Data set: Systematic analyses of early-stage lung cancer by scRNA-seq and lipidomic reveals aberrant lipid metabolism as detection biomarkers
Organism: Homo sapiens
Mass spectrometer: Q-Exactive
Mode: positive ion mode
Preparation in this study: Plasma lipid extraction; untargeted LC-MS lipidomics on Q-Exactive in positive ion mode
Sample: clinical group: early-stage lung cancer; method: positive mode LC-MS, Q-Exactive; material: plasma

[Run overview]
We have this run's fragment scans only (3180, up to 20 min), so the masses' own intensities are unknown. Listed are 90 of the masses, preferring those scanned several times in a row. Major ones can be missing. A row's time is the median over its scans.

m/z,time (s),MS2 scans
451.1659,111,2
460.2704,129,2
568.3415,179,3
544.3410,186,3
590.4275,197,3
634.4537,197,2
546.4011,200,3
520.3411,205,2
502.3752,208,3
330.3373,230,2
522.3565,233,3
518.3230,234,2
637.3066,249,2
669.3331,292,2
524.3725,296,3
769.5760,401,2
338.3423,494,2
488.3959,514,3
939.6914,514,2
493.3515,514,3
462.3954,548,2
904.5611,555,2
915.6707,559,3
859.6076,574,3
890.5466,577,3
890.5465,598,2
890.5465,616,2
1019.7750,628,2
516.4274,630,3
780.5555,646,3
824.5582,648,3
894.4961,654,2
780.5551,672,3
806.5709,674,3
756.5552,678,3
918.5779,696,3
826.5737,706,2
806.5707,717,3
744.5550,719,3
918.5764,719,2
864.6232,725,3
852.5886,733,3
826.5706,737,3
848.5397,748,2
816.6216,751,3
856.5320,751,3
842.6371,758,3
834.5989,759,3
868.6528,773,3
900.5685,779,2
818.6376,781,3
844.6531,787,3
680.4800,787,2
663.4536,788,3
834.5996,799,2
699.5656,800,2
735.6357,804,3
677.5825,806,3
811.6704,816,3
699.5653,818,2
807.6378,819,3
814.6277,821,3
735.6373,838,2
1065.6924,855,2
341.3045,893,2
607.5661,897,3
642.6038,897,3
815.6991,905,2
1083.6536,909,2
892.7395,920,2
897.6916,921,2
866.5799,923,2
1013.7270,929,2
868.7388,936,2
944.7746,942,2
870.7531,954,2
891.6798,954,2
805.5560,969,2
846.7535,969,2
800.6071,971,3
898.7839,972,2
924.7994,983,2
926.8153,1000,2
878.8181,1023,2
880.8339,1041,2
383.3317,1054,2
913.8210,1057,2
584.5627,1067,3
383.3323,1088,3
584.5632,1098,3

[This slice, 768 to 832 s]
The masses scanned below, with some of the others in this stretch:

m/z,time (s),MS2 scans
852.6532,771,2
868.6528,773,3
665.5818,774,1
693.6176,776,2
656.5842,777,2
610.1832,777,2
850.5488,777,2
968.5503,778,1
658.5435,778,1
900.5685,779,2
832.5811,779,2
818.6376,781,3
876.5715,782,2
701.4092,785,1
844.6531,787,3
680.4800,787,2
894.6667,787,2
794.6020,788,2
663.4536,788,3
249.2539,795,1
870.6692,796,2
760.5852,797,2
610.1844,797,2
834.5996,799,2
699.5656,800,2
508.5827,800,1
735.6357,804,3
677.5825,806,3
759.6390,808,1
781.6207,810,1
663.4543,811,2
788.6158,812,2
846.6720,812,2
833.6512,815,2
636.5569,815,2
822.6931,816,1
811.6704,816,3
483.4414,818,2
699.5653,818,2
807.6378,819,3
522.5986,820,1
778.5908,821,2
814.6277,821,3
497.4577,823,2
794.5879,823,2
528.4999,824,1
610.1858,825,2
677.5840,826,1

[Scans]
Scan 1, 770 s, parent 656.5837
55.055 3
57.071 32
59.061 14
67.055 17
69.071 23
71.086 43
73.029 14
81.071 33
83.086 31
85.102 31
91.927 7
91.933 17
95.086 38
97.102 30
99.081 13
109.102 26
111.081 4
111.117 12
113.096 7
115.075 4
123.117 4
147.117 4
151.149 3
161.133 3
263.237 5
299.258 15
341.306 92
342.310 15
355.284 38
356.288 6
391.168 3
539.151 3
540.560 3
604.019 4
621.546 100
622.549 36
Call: Ion formula probably C39H78NO6+.
Peak formulas, by exact mass: 57.071 = C4H9+; 67.055 = C5H7+; 69.071 = C5H9+; 71.086 = C5H11+; 73.029 = C3H5O2+; 81.071 = C6H9+; 83.086 = C6H11+; 85.102 = C6H13+; 95.086 = C7H11+; 97.102 = C7H13+; 99.081 = C6H11O+; 109.102 = C8H13+; 111.081 = C7H11O+; 111.117 = C8H15+; 113.096 = C7H13O+; 147.117 = C11H15+; 263.237 = C18H31O+; 299.258 = C18H35O3+; 341.306 = C21H41O3+; 355.284 = C21H39O4+; 621.546 = C39H73O5+ (H2O + NH3 lost)

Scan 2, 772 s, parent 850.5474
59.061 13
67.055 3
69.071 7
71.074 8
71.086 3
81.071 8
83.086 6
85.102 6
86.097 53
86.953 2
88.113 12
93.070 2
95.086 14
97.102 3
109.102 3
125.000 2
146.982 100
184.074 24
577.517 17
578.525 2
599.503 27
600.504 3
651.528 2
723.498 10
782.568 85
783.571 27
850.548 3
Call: Low-mass fragments fit 95.086 C7H11+, 88.113 C5H14N+, 86.097 C5H12N+, 85.102 C6H13+, 83.086 C6H11+, 81.071 C6H9+, 69.071 C5H9+, 59.061 C2H7N2+.

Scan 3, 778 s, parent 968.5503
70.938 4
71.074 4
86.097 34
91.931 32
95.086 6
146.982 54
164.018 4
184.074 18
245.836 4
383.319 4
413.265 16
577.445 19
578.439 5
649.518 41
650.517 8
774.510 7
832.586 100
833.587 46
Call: Low-mass fragments fit 95.086 C7H11+, 86.097 C5H12N+.

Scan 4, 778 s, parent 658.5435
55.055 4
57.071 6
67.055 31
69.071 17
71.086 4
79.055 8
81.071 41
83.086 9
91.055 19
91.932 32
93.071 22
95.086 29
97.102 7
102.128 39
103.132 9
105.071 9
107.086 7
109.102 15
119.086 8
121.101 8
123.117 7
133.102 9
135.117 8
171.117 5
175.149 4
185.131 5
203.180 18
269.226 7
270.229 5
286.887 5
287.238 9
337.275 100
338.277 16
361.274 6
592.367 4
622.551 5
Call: The ion is C41H72NO5+. Likely class: Glycerolipids.
Peak formulas, by exact mass: 55.055 = C4H7+; 57.071 = C4H9+; 67.055 = C5H7+; 69.071 = C5H9+; 71.086 = C5H11+; 79.055 = C6H7+; 81.071 = C6H9+; 83.086 = C6H11+; 91.055 = C7H7+; 93.071 = C7H9+; 95.086 = C7H11+; 97.102 = C7H13+; 105.071 = C8H9+; 107.086 = C8H11+; 109.102 = C8H13+; 119.086 = C9H11+; 121.101 = C9H13+; 123.117 = C9H15+; 133.102 = C10H13+; 135.117 = C10H15+; 171.117 = C13H15+; 175.149 = C13H19+; 203.180 = C15H23+; 269.226 = C20H29+; 287.238 = C20H31O+; 337.275 = C21H37O3+; 361.274 = C23H37O3+

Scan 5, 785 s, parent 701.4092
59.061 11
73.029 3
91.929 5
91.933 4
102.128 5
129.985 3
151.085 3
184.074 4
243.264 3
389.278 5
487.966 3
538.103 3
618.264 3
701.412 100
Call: Low-mass fragments fit 102.128 C6H16N+, 73.029 C3H5O2+, 59.061 C2H7N2+.

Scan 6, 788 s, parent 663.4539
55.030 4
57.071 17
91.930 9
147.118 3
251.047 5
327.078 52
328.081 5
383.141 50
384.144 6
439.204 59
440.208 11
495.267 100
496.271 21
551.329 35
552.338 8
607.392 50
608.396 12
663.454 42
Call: Tris(2,4-di-tert-butylphenyl)phosphate, C42H63O4P, [M+H]+, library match (level 2). SMILES CC(C)(C)c1ccc(OP(=O)(Oc2ccc(C(C)(C)C)cc2C(C)(C)C)Oc2ccc(C(C)(C)C)cc2C(C)(C)C)c(C(C)(C)C)c1.
Peak formulas, by exact mass: 327.078 = C18H16O4P+; 383.141 = C22H24O4P+; 439.204 = C26H32O4P+; 495.267 = C30H40O4P+; 551.329 = C34H48O4P+; 607.392 = C38H56O4P+ (C4H8 lost); 663.454 = C42H64O4P+ precursor

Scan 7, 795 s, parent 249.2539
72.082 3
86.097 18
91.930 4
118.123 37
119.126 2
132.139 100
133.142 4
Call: Low-mass fragments fit 132.139 C7H18NO+, 118.123 C6H16NO+.

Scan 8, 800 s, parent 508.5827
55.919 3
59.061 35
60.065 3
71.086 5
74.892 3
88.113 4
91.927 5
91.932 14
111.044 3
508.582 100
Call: Low-mass fragments fit 88.113 C5H14N+, 71.086 C5H11+, 59.061 C2H7N2+.

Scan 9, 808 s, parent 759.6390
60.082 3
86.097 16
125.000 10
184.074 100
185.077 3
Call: sphingomyelin; SM 38:1;O2; C43H87N2O6P; [M+H]+. Only the total of carbons and double bonds is known.
Peak formulas, by exact mass: 86.097 = C5H12N+; 125.000 = C2H6O4P+; 184.074 = C5H15NO4P+

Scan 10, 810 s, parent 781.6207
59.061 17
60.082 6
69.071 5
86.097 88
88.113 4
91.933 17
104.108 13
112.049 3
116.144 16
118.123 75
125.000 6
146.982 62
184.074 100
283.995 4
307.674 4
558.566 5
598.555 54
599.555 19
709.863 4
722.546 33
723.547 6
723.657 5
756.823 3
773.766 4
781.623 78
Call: Elutes with scan 9, and the two masses fit one molecule, C43H87N2O6P, as [M+H]+ there and [M+Na]+ here. So this ion is probably C43H87N2NaO6P+.
Peak formulas, by exact mass: 59.061 = C2H7N2+; 60.082 = C3H10N+; 69.071 = C5H9+; 86.097 = C5H12N+; 88.113 = C5H14N+; 104.108 = C5H14NO+; 116.144 = C7H18N+; 118.123 = C6H16NO+; 146.982 = C2H5NaO4P+; 558.566 = C38H72NO+; 722.546 = C40H78NNaO6P+ (C3H9N lost); 781.623 = C43H87N2NaO6P+ precursor

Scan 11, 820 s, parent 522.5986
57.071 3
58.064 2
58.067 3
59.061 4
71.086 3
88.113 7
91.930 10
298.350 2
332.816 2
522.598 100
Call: The ion is C36H76N+.

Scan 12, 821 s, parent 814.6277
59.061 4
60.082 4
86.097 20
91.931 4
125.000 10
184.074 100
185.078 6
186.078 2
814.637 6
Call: C46H89NO8P+; most likely C46H88NO8P as [M+H]+. No structure assigned. Likely class: Glycerophospholipids.
Peak formulas, by exact mass: 86.097 = C5H12N+; 125.000 = C2H6O4P+; 184.074 = C5H15NO4P+; 814.637 = C46H89NO8P+ precursor

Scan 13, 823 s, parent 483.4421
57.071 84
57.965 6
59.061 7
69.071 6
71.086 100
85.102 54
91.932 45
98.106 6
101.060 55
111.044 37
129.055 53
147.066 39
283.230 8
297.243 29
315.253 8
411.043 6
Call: C30H59O4+; most likely C30H58O4 as [M+H]+. No structure assigned. Likely class: Fatty Acyls.
Candidates for C30H58O4 [M+H]+, with the chance of each: 24% bis(10-methylundecyl) hexanedioate, CC(C)CCCCCCCCCOC(=O)CCCCC(=O)OCCCCCCCCCC(C)C; 9% didodecyl hexanedioate, CCCCCCCCCCCCOC(=O)CCCCC(=O)OCCCCCCCCCCCC; 5% bis(2-ethyldecyl) hexanedioate, CCCCCCCCC(CC)COC(=O)CCCCC(=O)OCC(CC)CCCCCCCC; 4% bis(2-butyloctyl) hexanedioate, CCCCCCC(CCCC)COC(=O)CCCCC(=O)OCC(CCCC)CCCCCC; 58% not listed
Peak formulas, by exact mass: 57.071 = C4H9+; 69.071 = C5H9+; 71.086 = C5H11+; 85.102 = C6H13+; 101.060 = C5H9O2+; 111.044 = C6H7O2+; 129.055 = C6H9O3+; 147.066 = C6H11O4+; 283.230 = C17H31O3+; 297.243 = C18H33O3+; 315.253 = C18H35O4+

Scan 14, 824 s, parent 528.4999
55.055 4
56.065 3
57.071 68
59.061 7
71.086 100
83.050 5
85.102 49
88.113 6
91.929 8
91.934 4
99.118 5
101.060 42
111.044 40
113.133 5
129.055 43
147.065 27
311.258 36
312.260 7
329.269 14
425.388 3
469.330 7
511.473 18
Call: The ion is C32H66NO4+. Likely class: Fatty Acyls.
Peak formulas, by exact mass: 57.071 = C4H9+; 71.086 = C5H11+; 83.050 = C5H7O+; 85.102 = C6H13+; 99.118 = C7H15+; 101.060 = C5H9O2+; 111.044 = C6H7O2+; 113.133 = C8H17+; 129.055 = C6H9O3+; 147.065 = C6H11O4+; 329.269 = C19H37O4+; 511.473 = C32H63O4+ (NH3 lost)

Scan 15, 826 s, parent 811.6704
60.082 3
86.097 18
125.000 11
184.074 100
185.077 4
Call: [M+H]+ of SM 42:3;O2, C47H91N2O6P (rule-based lipid annotation). Sum composition; the individual chains are not resolved.
Peak formulas, by exact mass: 86.097 = C5H12N+; 125.000 = C2H6O4P+; 184.074 = C5H15NO4P+

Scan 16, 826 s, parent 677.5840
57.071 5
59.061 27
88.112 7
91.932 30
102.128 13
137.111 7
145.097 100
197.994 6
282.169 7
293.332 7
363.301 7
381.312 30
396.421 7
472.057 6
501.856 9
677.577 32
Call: Ion formula probably C41H77N2O5+. Another ion of the same compound would help confirm this.
Peak formulas, by exact mass: 57.071 = C4H9+; 59.061 = C2H7N2+; 88.112 = C5H14N+; 102.128 = C6H16N+; 145.097 = C6H13N2O2+; 363.301 = C22H39N2O2+; 381.312 = C22H41N2O3+; 396.421 = C26H54NO+

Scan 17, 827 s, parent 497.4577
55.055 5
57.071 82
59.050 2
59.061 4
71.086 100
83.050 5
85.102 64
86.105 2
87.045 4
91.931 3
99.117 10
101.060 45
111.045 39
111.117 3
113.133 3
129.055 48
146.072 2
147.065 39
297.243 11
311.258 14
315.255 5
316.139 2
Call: The ion is C31H61O4+. Likely class: Fatty Acyls.
Peak formulas, by exact mass: 55.055 = C4H7+; 57.071 = C4H9+; 71.086 = C5H11+; 83.050 = C5H7O+; 85.102 = C6H13+; 99.117 = C7H15+; 101.060 = C5H9O2+; 111.045 = C6H7O2+; 129.055 = C6H9O3+; 147.065 = C6H11O4+; 297.243 = C18H33O3+; 311.258 = C19H35O3+; 315.255 = C18H35O4+

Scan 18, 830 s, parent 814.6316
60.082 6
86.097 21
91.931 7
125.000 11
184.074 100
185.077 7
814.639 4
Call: phosphatidylcholine; PC 38:2; C46H88NO8P; [M+H]+. Only the total of carbons and double bonds is known.
Peak formulas, by exact mass: 60.082 = C3H10N+; 86.097 = C5H12N+; 125.000 = C2H6O4P+; 184.074 = C5H15NO4P+; 814.639 = C46H89NO8P+ precursor

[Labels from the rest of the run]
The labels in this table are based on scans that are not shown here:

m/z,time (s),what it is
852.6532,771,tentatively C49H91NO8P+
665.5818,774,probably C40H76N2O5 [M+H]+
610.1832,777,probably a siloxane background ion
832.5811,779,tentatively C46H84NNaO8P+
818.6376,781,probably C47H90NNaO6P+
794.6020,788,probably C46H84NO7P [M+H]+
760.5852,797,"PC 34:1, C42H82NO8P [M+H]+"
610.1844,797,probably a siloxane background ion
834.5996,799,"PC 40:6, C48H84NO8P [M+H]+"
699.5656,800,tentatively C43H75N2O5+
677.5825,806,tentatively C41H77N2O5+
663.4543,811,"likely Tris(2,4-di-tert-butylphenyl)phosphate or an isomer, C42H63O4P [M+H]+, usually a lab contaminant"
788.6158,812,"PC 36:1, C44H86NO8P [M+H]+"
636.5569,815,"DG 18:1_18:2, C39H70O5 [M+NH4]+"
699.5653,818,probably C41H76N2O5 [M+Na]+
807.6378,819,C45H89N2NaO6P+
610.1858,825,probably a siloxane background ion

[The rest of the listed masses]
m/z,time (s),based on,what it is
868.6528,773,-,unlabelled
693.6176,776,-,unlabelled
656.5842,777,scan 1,tentatively C39H78NO6+
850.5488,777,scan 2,unlabelled
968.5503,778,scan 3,unlabelled
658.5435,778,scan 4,C41H72NO5+
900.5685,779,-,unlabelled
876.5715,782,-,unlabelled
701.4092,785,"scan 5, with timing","probably [M+K]+ of the molecule that gives 663.4536 (putatively Tris(2,4-di-tert-butylphenyl)phosphate), usually a lab contaminant"
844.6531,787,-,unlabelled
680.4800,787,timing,"probably [M+NH4]+ of the molecule that gives 663.4536 (putatively Tris(2,4-di-tert-butylphenyl)phosphate), usually a lab contaminant"
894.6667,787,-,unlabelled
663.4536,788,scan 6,"putatively Tris(2,4-di-tert-butylphenyl)phosphate, C42H63O4P [M+H]+, usually a lab contaminant"
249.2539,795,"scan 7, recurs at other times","unlabelled (perhaps background, or a peak's tail)"
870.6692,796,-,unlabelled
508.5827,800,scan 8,unlabelled
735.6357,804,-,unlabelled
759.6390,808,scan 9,"SM 38:1;O2, C43H87N2O6P [M+H]+"
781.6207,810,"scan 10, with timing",probably [M+Na]+ of the molecule that gives 759.6390 (SM 38:1;O2)
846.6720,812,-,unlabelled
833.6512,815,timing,probably [M+Na]+ of the molecule that gives 811.6704 (SM 42:3;O2)
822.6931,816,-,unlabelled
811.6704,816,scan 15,"SM 42:3;O2, C47H91N2O6P [M+H]+"
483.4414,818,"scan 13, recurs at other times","probably C30H58O4 [M+H]+ (perhaps background, or a peak's tail)"
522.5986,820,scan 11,probably C36H76N+
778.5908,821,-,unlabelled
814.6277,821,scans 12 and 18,"PC 38:2, C46H88NO8P [M+H]+"
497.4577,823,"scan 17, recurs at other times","C31H61O4+ (perhaps background, or a peak's tail)"
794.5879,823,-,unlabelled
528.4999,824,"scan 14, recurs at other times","C32H66NO4+ (perhaps background, or a peak's tail)"
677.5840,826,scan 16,tentatively C41H77N2O5+

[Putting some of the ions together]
- At 788 s, 3 masses probably come from one molecule, putatively Tris(2,4-di-tert-butylphenyl)phosphate (C42H63O4P), usually a lab contaminant: 663.4536 [M+H]+, 680.4800 [M+NH4]+ and 701.4092 [M+K]+.
- At 808 s, 2 masses probably come from one molecule, SM 38:1;O2 (C43H87N2O6P): 759.6390 [M+H]+ and 781.6207 [M+Na]+.
- At 816 s, 2 masses probably come from one molecule, SM 42:3;O2 (C47H91N2O6P): 811.6704 [M+H]+ and 833.6512 [M+Na]+.